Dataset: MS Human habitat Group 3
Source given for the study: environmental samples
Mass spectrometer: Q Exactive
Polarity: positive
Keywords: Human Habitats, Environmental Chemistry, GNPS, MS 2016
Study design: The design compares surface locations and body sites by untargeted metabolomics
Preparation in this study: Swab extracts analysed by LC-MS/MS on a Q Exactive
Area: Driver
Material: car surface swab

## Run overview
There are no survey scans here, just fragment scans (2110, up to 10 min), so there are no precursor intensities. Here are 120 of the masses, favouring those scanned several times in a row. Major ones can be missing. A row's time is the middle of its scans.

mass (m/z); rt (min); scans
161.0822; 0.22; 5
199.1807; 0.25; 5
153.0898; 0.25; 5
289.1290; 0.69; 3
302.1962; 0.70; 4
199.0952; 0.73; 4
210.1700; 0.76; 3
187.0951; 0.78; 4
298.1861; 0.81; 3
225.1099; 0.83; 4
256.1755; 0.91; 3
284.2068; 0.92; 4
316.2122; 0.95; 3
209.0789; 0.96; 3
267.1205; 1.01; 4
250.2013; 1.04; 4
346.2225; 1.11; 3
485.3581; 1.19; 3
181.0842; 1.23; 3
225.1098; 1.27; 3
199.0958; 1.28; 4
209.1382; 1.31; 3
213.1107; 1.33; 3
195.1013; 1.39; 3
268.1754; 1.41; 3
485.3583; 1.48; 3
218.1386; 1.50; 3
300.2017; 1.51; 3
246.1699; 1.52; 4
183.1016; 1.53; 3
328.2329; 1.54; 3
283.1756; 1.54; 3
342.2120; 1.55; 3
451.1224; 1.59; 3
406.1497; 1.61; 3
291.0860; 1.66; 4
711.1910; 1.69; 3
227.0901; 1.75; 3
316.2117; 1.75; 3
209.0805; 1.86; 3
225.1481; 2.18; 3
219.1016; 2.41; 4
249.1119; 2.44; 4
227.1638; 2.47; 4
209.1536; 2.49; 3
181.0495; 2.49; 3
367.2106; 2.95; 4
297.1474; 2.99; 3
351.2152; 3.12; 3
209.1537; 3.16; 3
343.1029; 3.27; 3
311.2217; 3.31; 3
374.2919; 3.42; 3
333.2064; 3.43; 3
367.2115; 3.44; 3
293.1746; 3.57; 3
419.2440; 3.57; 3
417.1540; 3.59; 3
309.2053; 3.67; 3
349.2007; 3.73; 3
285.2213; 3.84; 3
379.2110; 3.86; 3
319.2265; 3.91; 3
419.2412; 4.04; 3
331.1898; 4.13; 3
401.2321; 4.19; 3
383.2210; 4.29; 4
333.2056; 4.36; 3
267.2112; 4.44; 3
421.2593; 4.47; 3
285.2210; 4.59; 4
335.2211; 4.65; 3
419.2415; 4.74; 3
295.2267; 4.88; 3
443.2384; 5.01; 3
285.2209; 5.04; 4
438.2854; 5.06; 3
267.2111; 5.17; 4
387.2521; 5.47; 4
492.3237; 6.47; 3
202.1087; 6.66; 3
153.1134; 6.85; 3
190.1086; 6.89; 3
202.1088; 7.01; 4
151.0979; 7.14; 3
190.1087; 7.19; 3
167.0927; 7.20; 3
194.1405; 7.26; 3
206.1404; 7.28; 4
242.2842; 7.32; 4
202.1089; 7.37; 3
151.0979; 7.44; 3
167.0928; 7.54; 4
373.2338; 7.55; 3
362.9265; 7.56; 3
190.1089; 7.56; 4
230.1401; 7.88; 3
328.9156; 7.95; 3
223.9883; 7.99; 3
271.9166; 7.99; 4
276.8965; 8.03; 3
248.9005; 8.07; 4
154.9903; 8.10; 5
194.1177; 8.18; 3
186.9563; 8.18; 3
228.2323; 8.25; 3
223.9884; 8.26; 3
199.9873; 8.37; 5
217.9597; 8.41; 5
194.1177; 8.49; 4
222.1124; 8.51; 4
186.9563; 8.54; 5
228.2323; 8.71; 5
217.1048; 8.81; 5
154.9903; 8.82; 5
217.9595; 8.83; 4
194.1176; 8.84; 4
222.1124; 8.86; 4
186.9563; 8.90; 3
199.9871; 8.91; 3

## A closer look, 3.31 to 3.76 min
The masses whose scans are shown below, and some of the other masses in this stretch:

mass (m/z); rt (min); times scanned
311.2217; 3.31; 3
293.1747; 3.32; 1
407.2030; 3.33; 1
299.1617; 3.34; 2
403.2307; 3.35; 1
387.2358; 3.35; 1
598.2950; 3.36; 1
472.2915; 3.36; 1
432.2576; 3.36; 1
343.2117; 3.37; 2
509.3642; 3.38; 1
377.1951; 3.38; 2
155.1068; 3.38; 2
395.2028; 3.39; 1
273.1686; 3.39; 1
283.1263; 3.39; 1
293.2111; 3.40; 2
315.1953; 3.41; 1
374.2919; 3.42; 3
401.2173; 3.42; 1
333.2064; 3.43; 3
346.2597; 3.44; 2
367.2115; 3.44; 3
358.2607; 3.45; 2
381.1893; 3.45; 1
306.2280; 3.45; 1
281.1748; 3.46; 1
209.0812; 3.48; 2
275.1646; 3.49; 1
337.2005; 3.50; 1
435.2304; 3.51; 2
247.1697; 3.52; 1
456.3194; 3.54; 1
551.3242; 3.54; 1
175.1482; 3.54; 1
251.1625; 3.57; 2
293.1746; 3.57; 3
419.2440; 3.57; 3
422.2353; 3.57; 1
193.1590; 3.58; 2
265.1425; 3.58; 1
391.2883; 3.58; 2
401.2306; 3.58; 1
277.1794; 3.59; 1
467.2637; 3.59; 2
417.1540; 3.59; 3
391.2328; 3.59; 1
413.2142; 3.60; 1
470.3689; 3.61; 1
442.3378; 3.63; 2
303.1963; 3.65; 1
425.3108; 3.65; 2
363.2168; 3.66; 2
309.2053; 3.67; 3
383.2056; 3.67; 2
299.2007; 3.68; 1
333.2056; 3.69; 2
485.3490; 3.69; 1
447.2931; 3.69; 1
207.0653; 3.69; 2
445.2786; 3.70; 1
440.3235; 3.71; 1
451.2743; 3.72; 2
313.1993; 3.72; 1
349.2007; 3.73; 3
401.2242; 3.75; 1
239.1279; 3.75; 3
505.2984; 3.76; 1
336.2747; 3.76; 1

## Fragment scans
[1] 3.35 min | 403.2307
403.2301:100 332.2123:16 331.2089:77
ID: Likely formula C18H36O8 ([M+Na]+, ion C18H36NaO8+).
Annotated peaks:
- 403.2301 C18H36NaO8+ (precursor)
- 331.2089 C15H32NaO6+ loss of C3H4O2
Structure candidates for C18H36O8 [M+Na]+, most likely first:
- CCC(C)COCCOCCOCCOCCOCCOCCC(=O)O, p=0.24
- CC(O)COC(C)COC(C)COC(C)COC(C)COCCC(=O)O, p=0.23
- CCCCCOCCOCCOCCOCCOCCOCCC(=O)O, p=0.04
- other, p=0.49

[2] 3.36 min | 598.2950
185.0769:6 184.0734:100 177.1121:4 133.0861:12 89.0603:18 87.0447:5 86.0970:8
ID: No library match. Formula: undetermined. Low-mass fragments fit 133.0861 C6H13O3+, 89.0603 C4H9O2+, 86.0970 C5H12N+. Possible markers: 89.0603 (polyethylene glycol unit).

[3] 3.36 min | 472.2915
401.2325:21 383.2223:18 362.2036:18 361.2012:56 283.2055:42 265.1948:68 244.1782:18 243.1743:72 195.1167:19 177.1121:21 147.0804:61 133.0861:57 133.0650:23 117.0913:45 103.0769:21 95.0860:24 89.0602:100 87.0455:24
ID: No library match. Formula: undetermined. Low-mass fragments fit 133.0861 C6H13O3+, 117.0913 C6H13O2+, 95.0860 C7H11+, 89.0602 C4H9O2+. Possible markers: 133.0861 (polyethylene glycol unit), 89.0602 (polyethylene glycol unit).

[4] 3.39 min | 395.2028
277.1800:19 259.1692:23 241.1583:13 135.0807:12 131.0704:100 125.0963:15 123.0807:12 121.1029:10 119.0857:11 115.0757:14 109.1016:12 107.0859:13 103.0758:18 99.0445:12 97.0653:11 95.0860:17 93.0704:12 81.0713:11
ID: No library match. Formula: undetermined. Low-mass fragments fit 135.0807 C9H11O+, 131.0704 C6H11O3+, 125.0963 C8H13O+, 123.0807 C8H11O+, 119.0857 C9H11+, 115.0757 C6H11O2+, 109.1016 C8H13+, 107.0859 C8H11+, 103.0758 C5H11O2+, 99.0445 C5H7O2+, 97.0653 C6H9O+, 95.0860 C7H11+, 93.0704 C7H9+.

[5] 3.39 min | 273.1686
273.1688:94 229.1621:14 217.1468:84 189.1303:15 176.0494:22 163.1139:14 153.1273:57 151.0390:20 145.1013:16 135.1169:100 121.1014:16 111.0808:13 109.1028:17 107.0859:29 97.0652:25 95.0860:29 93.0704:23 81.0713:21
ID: Likely formula C14H24O5 ([M+H]+, ion C14H25O5+). This scan alone may not settle the call.
Annotated peaks:
- 273.1688 C14H25O5+ (precursor)
- 153.1273 C10H17O+
- 145.1013 C11H13+
- 135.1169 C10H15+
- 121.1014 C9H13+
- 111.0808 C7H11O+
- 107.0859 C8H11+
- 97.0652 C6H9O+
- 95.0860 C7H11+
- 93.0704 C7H9+

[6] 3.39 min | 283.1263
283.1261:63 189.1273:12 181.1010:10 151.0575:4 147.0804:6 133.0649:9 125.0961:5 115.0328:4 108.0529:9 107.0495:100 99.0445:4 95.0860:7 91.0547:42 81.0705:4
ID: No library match. Formula: undetermined. Low-mass fragments fit 95.0860 C7H11+, 91.0547 C7H7+. Possible markers: 91.0547 (benzyl or tropylium).

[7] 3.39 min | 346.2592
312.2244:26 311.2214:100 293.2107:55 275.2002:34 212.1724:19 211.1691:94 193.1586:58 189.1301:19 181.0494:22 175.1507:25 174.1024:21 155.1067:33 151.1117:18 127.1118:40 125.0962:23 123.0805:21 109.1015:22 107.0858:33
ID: Likely formula C18H32O5 ([M+NH4]+, ion C18H36NO5+).
Annotated peaks:
- 311.2214 C18H31O4+ loss of H2O + NH3
- 293.2107 C18H29O3+ loss of 2 H2O + NH3
- 275.2002 C18H27O2+
- 211.1691 C13H23O2+
- 155.1067 C9H15O2+
- 151.1117 C10H15O+
- 127.1118 C8H15O+
- 125.0962 C8H13O+
- 123.0805 C8H11O+
- 109.1015 C8H13+
- 107.0858 C8H11+

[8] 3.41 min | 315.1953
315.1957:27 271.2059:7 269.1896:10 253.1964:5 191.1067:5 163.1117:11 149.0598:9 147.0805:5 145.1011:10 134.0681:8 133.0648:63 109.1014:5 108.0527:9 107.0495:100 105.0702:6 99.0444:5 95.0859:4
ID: Composition C20H27O3+; not identified further.
Annotated peaks:
- 315.1957 C20H27O3+ (precursor)
- 271.2059 C19H27O+ loss of CO2
- 269.1896 C19H25O+ loss of CH2O2
- 253.1964 C19H25+ loss of CH2O3
- 191.1067 C12H15O2+
- 163.1117 C11H15O+
- 149.0598 C9H9O2+
- 147.0805 C10H11O+
- 145.1011 C11H13+
- 133.0648 C9H9O+
- 109.1014 C8H13+
- 107.0495 C7H7O+
- 105.0702 C8H9+
- 99.0444 C5H7O2+
- 95.0859 C7H11+

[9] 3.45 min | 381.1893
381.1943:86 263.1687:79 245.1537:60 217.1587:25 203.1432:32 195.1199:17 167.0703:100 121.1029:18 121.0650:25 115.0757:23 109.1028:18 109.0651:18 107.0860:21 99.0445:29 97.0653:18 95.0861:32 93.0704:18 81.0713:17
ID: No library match. Formula: undetermined. Low-mass fragments fit 121.0650 C8H9O+, 115.0757 C6H11O2+, 109.0651 C7H9O+, 107.0860 C8H11+, 99.0445 C5H7O2+, 97.0653 C6H9O+, 95.0861 C7H11+, 93.0704 C7H9+.

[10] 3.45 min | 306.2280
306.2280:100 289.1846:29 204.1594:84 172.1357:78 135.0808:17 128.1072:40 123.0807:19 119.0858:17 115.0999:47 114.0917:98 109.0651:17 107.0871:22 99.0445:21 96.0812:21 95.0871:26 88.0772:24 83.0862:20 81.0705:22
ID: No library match. Formula: undetermined. Low-mass fragments fit 128.1072 C7H14NO+, 114.0917 C6H12NO+, 99.0445 C5H7O2+, 96.0812 C6H10N+, 83.0862 C6H11+, 81.0705 C6H9+.

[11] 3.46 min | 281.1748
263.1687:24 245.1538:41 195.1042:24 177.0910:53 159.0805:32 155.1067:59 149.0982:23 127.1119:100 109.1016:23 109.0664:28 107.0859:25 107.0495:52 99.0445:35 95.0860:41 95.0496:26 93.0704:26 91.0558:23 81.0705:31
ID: Likely formula C16H24O4 ([M+H]+, ion C16H25O4+).
Annotated peaks:
- 245.1538 C16H21O2+ loss of 2 H2O
- 177.0910 C11H13O2+
- 155.1067 C9H15O2+
- 127.1119 C8H15O+
- 109.1016 C8H13+
- 107.0859 C8H11+
- 107.0495 C7H7O+
- 99.0445 C5H7O2+
- 95.0860 C7H11+
- 95.0496 C6H7O+
- 93.0704 C7H9+
- 81.0705 C6H9+

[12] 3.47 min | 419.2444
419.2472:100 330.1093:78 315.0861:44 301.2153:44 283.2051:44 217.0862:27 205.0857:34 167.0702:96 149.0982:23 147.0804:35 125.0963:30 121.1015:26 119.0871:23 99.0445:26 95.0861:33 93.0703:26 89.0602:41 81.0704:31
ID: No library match. Formula: undetermined. Low-mass fragments fit 125.0963 C8H13O+, 121.1015 C9H13+, 99.0445 C5H7O2+, 95.0861 C7H11+, 93.0703 C7H9+, 89.0602 C4H9O2+, 81.0704 C6H9+. Possible markers: 89.0602 (polyethylene glycol unit).

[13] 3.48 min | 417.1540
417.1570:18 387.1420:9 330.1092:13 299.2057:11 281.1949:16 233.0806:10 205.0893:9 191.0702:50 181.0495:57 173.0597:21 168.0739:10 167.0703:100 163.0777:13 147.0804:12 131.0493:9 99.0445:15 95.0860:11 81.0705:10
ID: Best ion formula, uncertain: C22H25O8+. This scan alone may not settle the call.
Annotated peaks:
- 417.1570 C22H25O8+ (precursor)
- 330.1092 C18H18O6+•
- 233.0806 C13H13O4+
- 191.0702 C11H11O3+
- 181.0495 C9H9O4+
- 173.0597 C11H9O2+
- 167.0703 C9H11O3+
- 147.0804 C10H11O+
- 131.0493 C9H7O+
- 99.0445 C5H7O2+
- 95.0860 C7H11+
- 81.0705 C6H9+

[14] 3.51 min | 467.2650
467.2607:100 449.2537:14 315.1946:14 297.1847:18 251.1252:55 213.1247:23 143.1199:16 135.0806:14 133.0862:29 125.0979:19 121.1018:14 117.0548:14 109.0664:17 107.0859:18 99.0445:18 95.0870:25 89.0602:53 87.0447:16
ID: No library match. Formula: undetermined. Neutral losses: H2O to 449.2537. Low-mass fragments fit 135.0806 C9H11O+, 133.0862 C6H13O3+, 121.1018 C9H13+, 117.0548 C5H9O3+, 107.0859 C8H11+, 99.0445 C5H7O2+, 89.0602 C4H9O2+, 87.0447 C4H7O2+. Possible markers: 133.0862 (polyethylene glycol unit), 89.0602 (polyethylene glycol unit).

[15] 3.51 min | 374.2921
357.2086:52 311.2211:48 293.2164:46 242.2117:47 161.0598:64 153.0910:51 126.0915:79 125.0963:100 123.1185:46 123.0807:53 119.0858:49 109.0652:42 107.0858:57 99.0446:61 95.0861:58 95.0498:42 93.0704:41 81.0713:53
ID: Best ion formula, uncertain: C20H40NO5+. This scan alone may not settle the call.
Annotated peaks:
- 311.2211 C18H31O4+
- 242.2117 C14H28NO2+
- 161.0598 C10H9O2+
- 153.0910 C9H13O2+
- 126.0915 C7H12NO+
- 125.0963 C8H13O+
- 123.0807 C8H11O+
- 119.0858 C9H11+
- 109.0652 C7H9O+
- 107.0858 C8H11+
- 99.0446 C5H7O2+
- 95.0861 C7H11+
- 95.0498 C6H7O+
- 93.0704 C7H9+

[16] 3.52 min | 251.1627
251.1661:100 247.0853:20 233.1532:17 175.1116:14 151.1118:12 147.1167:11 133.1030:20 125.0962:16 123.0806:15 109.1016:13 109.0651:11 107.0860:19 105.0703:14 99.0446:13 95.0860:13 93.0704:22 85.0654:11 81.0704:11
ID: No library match. Formula: undetermined. Neutral losses: H2O to 233.1532. Low-mass fragments fit 151.1118 C10H15O+, 147.1167 C11H15+, 125.0962 C8H13O+, 123.0806 C8H11O+, 109.1016 C8H13+, 109.0651 C7H9O+, 107.0860 C8H11+, 105.0703 C8H9+, 99.0446 C5H7O2+, 95.0860 C7H11+, 93.0704 C7H9+, 85.0654 C5H9O+, 81.0704 C6H9+.

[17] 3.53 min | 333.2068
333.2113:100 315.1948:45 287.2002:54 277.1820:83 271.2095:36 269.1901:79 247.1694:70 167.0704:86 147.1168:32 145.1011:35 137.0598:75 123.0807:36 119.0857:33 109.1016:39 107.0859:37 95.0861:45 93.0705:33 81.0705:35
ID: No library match. Formula: undetermined. Neutral losses: CH2O2 + H2O to 269.1901. Low-mass fragments fit 147.1168 C11H15+, 145.1011 C11H13+, 123.0807 C8H11O+, 119.0857 C9H11+, 109.1016 C8H13+, 107.0859 C8H11+, 95.0861 C7H11+, 93.0705 C7H9+, 81.0705 C6H9+.

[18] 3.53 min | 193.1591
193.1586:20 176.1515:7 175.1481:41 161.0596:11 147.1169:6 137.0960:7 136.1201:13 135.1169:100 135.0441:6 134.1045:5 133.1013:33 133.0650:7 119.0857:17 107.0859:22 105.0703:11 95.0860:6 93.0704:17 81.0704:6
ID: Likely formula C13H20O ([M+H]+, ion C13H21O+).
Annotated peaks:
- 193.1586 C13H21O+ (precursor)
- 175.1481 C13H19+ loss of H2O
- 147.1169 C11H15+ loss of C2H6O
- 137.0960 C9H13O+ loss of C4H8
- 135.1169 C10H15+ loss of C3H6O
- 133.1013 C10H13+ loss of C3H8O
- 119.0857 C9H11+ loss of C4H10O
- 107.0859 C8H11+ loss of C5H10O
- 105.0703 C8H9+ loss of C5H12O
- 95.0860 C7H11+ loss of C6H10O
- 93.0704 C7H9+
- 81.0704 C6H9+
Structure candidates for C13H20O [M+H]+, most likely first:
- Ionone, CC(=O)C=CC1C(C)=CCCC1(C)C, p=0.10
- 1-(3-methyl-6-prop-1-en-2-ylcyclohex-2-en-1-yl)propan-2-one, C=C(C)C1CCC(C)=CC1CC(C)=O, p=0.05
- pseudoionone, CC(=O)C=CC=C(C)CCC=C(C)C, p=0.04
- other, p=0.81

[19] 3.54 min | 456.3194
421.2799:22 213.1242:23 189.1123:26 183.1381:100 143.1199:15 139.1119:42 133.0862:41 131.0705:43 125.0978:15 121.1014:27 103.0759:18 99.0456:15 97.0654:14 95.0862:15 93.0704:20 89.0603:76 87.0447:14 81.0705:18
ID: Likely formula C21H42O9 ([M+NH4]+, ion C21H46NO9+).
Annotated peaks:
- 421.2799 C21H41O8+ loss of H2O + NH3
- 189.1123 C9H17O4+
- 183.1381 C11H19O2+
- 139.1119 C9H15O+
- 133.0862 C6H13O3+
- 131.0705 C6H11O3+
- 121.1014 C9H13+
- 103.0759 C5H11O2+
- 97.0654 C6H9O+
- 95.0862 C7H11+
- 93.0704 C7H9+
- 89.0603 C4H9O2+
- 87.0447 C4H7O2+
- 81.0705 C6H9+
Structure candidates for C21H42O9 [M+NH4]+, most likely first:
- O=C(CCCCCCCCO)OCCOCCOCCOCCOCCOCCO (in silico), p=0.07
- O=C(O)CCCCCCCCOCCOCCOCCOCCOCCOCCO (in silico), p=0.03
- other, p=0.90

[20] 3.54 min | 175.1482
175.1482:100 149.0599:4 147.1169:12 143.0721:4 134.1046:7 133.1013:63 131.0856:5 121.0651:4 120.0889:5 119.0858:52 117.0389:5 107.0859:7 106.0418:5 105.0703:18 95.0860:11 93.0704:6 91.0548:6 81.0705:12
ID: Appears at about the same time as scan 18, and the two masses fit one molecule, C13H20O, as [M+H]+ there and [M+H-H2O]+ here. The ion is then C13H19+.
Annotated peaks:
- 175.1482 C13H19+ (precursor)
- 147.1169 C11H15+ loss of C2H4
- 133.1013 C10H13+ loss of C3H6
- 131.0856 C10H11+ loss of C3H8
- 119.0858 C9H11+ loss of C4H8
- 107.0859 C8H11+ loss of C5H8
- 105.0703 C8H9+ loss of C5H10
- 95.0860 C7H11+ loss of C6H8
- 93.0704 C7H9+ loss of C6H10
- 91.0548 C7H7+ loss of C6H12
- 81.0705 C6H9+ loss of C7H10

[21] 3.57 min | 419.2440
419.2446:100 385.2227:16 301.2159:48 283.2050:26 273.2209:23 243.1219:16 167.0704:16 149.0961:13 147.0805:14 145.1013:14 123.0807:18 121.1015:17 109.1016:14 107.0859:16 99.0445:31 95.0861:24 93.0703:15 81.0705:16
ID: Best ion formula, uncertain: C24H35O6+. This scan alone may not settle the call.
Annotated peaks:
- 419.2446 C24H35O6+ (precursor)
- 301.2159 C20H29O2+
- 283.2050 C20H27O+
- 273.2209 C19H29O+
- 243.1219 C12H19O5+
- 167.0704 C9H11O3+
- 149.0961 C10H13O+
- 147.0805 C10H11O+
- 145.1013 C11H13+
- 123.0807 C8H11O+
- 121.1015 C9H13+
- 109.1016 C8H13+
- 107.0859 C8H11+
- 99.0445 C5H7O2+
- 95.0861 C7H11+
- 93.0703 C7H9+
- 81.0705 C6H9+

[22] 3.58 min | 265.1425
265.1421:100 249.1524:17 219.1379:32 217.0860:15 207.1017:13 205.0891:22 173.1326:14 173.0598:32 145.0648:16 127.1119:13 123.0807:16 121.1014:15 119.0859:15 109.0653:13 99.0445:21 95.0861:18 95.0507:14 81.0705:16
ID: Best ion formula, uncertain: C15H21O4+. This scan alone may not settle the call.
Annotated peaks:
- 265.1421 C15H21O4+ (precursor)
- 219.1379 C14H19O2+ loss of CH2O2
- 217.0860 C13H13O3+
- 207.1017 C12H15O3+ loss of C3H6O
- 173.1326 C13H17+ loss of C2H4O4
- 145.0648 C10H9O+
- 127.1119 C8H15O+
- 123.0807 C8H11O+
- 121.1014 C9H13+
- 119.0859 C9H11+
- 109.0653 C7H9O+
- 99.0445 C5H7O2+
- 95.0861 C7H11+
- 81.0705 C6H9+

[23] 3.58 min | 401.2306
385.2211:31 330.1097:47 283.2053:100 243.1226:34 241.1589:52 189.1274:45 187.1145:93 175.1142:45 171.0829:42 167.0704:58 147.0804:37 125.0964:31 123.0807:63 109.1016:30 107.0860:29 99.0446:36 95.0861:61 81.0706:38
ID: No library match. Formula: undetermined. Low-mass fragments fit 125.0964 C8H13O+, 123.0807 C8H11O+, 109.1016 C8H13+, 107.0860 C8H11+, 99.0446 C5H7O2+, 95.0861 C7H11+, 81.0706 C6H9+.

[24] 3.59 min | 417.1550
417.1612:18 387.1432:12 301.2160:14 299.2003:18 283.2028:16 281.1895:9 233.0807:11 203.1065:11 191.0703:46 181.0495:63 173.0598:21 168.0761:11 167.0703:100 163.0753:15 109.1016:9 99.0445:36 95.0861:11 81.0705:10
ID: Composition C22H25O8+; not identified further.
Annotated peaks:
- 387.1432 C21H23O7+ loss of CH2O
- 233.0807 C13H13O4+
- 203.1065 C13H15O2+
- 191.0703 C11H11O3+
- 181.0495 C9H9O4+
- 173.0598 C11H9O2+
- 167.0703 C9H11O3+
- 163.0753 C10H11O2+
- 109.1016 C8H13+
- 99.0445 C5H7O2+
- 95.0861 C7H11+
- 81.0705 C6H9+

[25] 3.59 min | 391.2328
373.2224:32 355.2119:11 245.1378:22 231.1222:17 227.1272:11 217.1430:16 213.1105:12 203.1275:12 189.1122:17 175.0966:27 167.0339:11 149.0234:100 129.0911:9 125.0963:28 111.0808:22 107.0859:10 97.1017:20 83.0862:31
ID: Best ion formula, uncertain: C19H35O8+.
Annotated peaks:
- 373.2224 C19H33O7+ loss of H2O
- 355.2119 C19H31O6+ loss of 2 H2O
- 245.1378 C12H21O5+
- 231.1222 C11H19O5+
- 227.1272 C12H19O4+
- 217.1430 C11H21O4+
- 203.1275 C10H19O4+
- 189.1122 C9H17O4+
- 175.0966 C8H15O4+
- 167.0339 C8H7O4+
- 149.0234 C8H5O3+
- 129.0911 C7H13O2+
- 125.0963 C8H13O+
- 111.0808 C7H11O+
- 107.0859 C8H11+
- 97.1017 C7H13+
- 83.0862 C6H11+

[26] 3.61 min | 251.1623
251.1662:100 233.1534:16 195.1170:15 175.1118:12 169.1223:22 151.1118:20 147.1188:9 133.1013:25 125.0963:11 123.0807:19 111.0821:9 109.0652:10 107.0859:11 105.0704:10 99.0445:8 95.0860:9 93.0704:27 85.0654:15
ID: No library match. Candidate ion formulas, none certain: C13H24NaO3+ 0.10. Low-mass fragments fit 169.1223 C10H17O2+, 151.1118 C10H15O+, 125.0963 C8H13O+, 99.0445 C5H7O2+, 95.0860 C7H11+, 85.0654 C5H9O+.

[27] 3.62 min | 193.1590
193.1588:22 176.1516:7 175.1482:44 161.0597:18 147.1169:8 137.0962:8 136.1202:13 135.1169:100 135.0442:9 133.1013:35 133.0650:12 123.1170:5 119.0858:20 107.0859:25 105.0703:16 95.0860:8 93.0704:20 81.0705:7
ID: Likely formula C13H20O ([M+H]+, ion C13H21O+).
Annotated peaks:
- 193.1588 C13H21O+ (precursor)
- 175.1482 C13H19+ loss of H2O
- 147.1169 C11H15+ loss of C2H6O
- 137.0962 C9H13O+ loss of C4H8
- 135.1169 C10H15+ loss of C3H6O
- 133.1013 C10H13+ loss of C3H8O
- 123.1170 C9H15+ loss of C4H6O
- 119.0858 C9H11+ loss of C4H10O
- 107.0859 C8H11+ loss of C5H10O
- 105.0703 C8H9+ loss of C5H12O
- 95.0860 C7H11+ loss of C6H10O
- 93.0704 C7H9+
- 81.0705 C6H9+
Structure candidates for C13H20O [M+H]+, most likely first:
- Ionone, CC(=O)C=CC1C(C)=CCCC1(C)C, p=0.10
- 1-(3-methyl-6-prop-1-en-2-ylcyclohex-2-en-1-yl)propan-2-one, C=C(C)C1CCC(C)=CC1CC(C)=O, p=0.05
- pseudoionone, CC(=O)C=CC=C(C)CCC=C(C)C, p=0.04
- other, p=0.81

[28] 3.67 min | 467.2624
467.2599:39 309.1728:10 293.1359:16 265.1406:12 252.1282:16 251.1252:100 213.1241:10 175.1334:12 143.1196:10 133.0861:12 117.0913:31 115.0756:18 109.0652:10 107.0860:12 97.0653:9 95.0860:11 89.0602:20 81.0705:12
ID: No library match. Formula: undetermined. Low-mass fragments fit 133.0861 C6H13O3+, 117.0913 C6H13O2+, 115.0756 C6H11O2+, 109.0652 C7H9O+, 107.0860 C8H11+, 97.0653 C6H9O+, 95.0860 C7H11+, 89.0602 C4H9O2+, 81.0705 C6H9+. Possible markers: 89.0602 (polyethylene glycol unit).

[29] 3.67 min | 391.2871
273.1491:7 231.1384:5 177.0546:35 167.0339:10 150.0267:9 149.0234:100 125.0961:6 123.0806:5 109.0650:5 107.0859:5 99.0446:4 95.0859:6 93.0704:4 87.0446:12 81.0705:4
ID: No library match. Candidate ion formulas, none certain: C21H43O4S+ 0.16. Low-mass fragments fit 125.0961 C8H13O+, 107.0859 C8H11+, 95.0859 C7H11+, 87.0446 C4H7O2+.

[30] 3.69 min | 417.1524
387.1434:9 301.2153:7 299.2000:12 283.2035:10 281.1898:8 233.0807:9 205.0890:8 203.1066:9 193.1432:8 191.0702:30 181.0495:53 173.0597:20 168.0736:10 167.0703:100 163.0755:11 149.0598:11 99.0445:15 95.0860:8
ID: Composition C22H25O8+; not identified further. Class: Furanoid lignans.
Annotated peaks:
- 387.1434 C21H23O7+ loss of CH2O
- 233.0807 C13H13O4+
- 203.1066 C13H15O2+
- 191.0702 C11H11O3+
- 181.0495 C9H9O4+
- 173.0597 C11H9O2+
- 167.0703 C9H11O3+
- 163.0755 C10H11O2+
- 149.0598 C9H9O2+
- 99.0445 C5H7O2+
- 95.0860 C7H11+

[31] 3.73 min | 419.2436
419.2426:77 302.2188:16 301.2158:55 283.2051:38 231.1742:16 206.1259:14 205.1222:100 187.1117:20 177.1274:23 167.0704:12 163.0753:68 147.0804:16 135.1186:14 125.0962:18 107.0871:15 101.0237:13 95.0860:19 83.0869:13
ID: Composition C24H35O6+; not identified further.
Annotated peaks:
- 419.2426 C24H35O6+ (precursor)
- 301.2158 C20H29O2+
- 283.2051 C20H27O+
- 231.1742 C16H23O+
- 205.1222 C13H17O2+
- 187.1117 C13H15O+
- 177.1274 C12H17O+
- 167.0704 C9H11O3+
- 163.0753 C10H11O2+
- 147.0804 C10H11O+
- 125.0962 C8H13O+
- 101.0237 C4H5O3+
- 95.0860 C7H11+

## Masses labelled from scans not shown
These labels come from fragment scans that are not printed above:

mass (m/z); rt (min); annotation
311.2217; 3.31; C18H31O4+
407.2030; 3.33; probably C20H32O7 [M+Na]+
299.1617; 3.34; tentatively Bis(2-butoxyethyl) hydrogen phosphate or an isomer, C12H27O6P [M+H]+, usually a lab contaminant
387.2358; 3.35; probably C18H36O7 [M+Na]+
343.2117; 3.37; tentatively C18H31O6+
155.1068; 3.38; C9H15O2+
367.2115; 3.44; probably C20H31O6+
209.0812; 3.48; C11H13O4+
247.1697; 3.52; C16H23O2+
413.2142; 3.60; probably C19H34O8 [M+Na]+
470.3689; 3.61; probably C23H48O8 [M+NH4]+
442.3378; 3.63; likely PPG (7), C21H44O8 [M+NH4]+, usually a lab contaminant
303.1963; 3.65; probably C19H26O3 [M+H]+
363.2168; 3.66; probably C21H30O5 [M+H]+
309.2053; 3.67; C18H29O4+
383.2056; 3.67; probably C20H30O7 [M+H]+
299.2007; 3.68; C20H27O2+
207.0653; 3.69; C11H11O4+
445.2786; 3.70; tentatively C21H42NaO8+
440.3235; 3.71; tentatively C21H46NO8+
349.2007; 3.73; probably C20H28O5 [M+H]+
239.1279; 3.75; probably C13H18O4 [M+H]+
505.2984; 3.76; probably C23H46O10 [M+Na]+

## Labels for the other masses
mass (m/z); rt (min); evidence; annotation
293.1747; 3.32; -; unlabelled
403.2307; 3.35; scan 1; probably C18H36O8 [M+Na]+
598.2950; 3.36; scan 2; unlabelled
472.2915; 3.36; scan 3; unlabelled
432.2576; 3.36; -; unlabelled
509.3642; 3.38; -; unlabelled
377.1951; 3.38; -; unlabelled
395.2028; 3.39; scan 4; unlabelled
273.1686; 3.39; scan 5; probably C14H24O5 [M+H]+
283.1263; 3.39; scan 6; unlabelled
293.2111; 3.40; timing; probably [M+H-2H2O]+ of the molecule that gives 346.2597 (C18H32O5)
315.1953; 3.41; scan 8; C20H27O3+
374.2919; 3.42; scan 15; tentatively C20H40NO5+
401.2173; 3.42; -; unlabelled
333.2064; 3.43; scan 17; unlabelled
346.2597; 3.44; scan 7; probably C18H32O5 [M+NH4]+
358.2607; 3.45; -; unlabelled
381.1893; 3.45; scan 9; unlabelled
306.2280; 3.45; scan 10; unlabelled
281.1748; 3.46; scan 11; probably C16H24O4 [M+H]+
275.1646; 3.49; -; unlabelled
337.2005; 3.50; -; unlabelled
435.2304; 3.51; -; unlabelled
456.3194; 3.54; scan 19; probably C21H42O9 [M+NH4]+
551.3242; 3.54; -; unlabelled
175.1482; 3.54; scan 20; C13H19+
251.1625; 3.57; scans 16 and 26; unlabelled
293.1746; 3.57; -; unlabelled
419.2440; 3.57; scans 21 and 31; tentatively C24H35O6+
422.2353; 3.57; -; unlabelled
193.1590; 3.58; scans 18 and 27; probably C13H20O [M+H]+
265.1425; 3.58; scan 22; tentatively C15H21O4+
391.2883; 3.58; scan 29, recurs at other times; unlabelled (perhaps background, or a peak's tail)
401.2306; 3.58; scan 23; unlabelled
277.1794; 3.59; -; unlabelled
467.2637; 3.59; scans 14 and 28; unlabelled
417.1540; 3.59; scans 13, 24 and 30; tentatively C22H25O8+
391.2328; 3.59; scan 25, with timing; probably [M+H]+ of the molecule that gives 413.2142 (C19H34O8)
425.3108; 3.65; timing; probably [M+H]+ of the molecule that gives 442.3378 (likely PPG (7)), usually a lab contaminant
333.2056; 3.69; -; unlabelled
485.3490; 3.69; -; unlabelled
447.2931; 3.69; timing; probably [M+Na]+ of the molecule that gives 442.3378 (likely PPG (7)), usually a lab contaminant
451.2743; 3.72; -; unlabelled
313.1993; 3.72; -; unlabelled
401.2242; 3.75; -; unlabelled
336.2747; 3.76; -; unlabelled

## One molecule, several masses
- At 3.44 min, 2 masses probably come from one molecule, C18H32O5: 346.2597 [M+NH4]+ and 293.2111 [M+H-2H2O]+.
- At 3.60 min, 2 masses probably come from one molecule, C19H34O8: 413.2142 [M+Na]+ and 391.2328 [M+H]+.
- At 3.63 min, 3 masses probably come from one molecule, likely PPG (7) (C21H44O8), usually a lab contaminant: 442.3378 [M+NH4]+, 425.3108 [M+H]+ and 447.2931 [M+Na]+.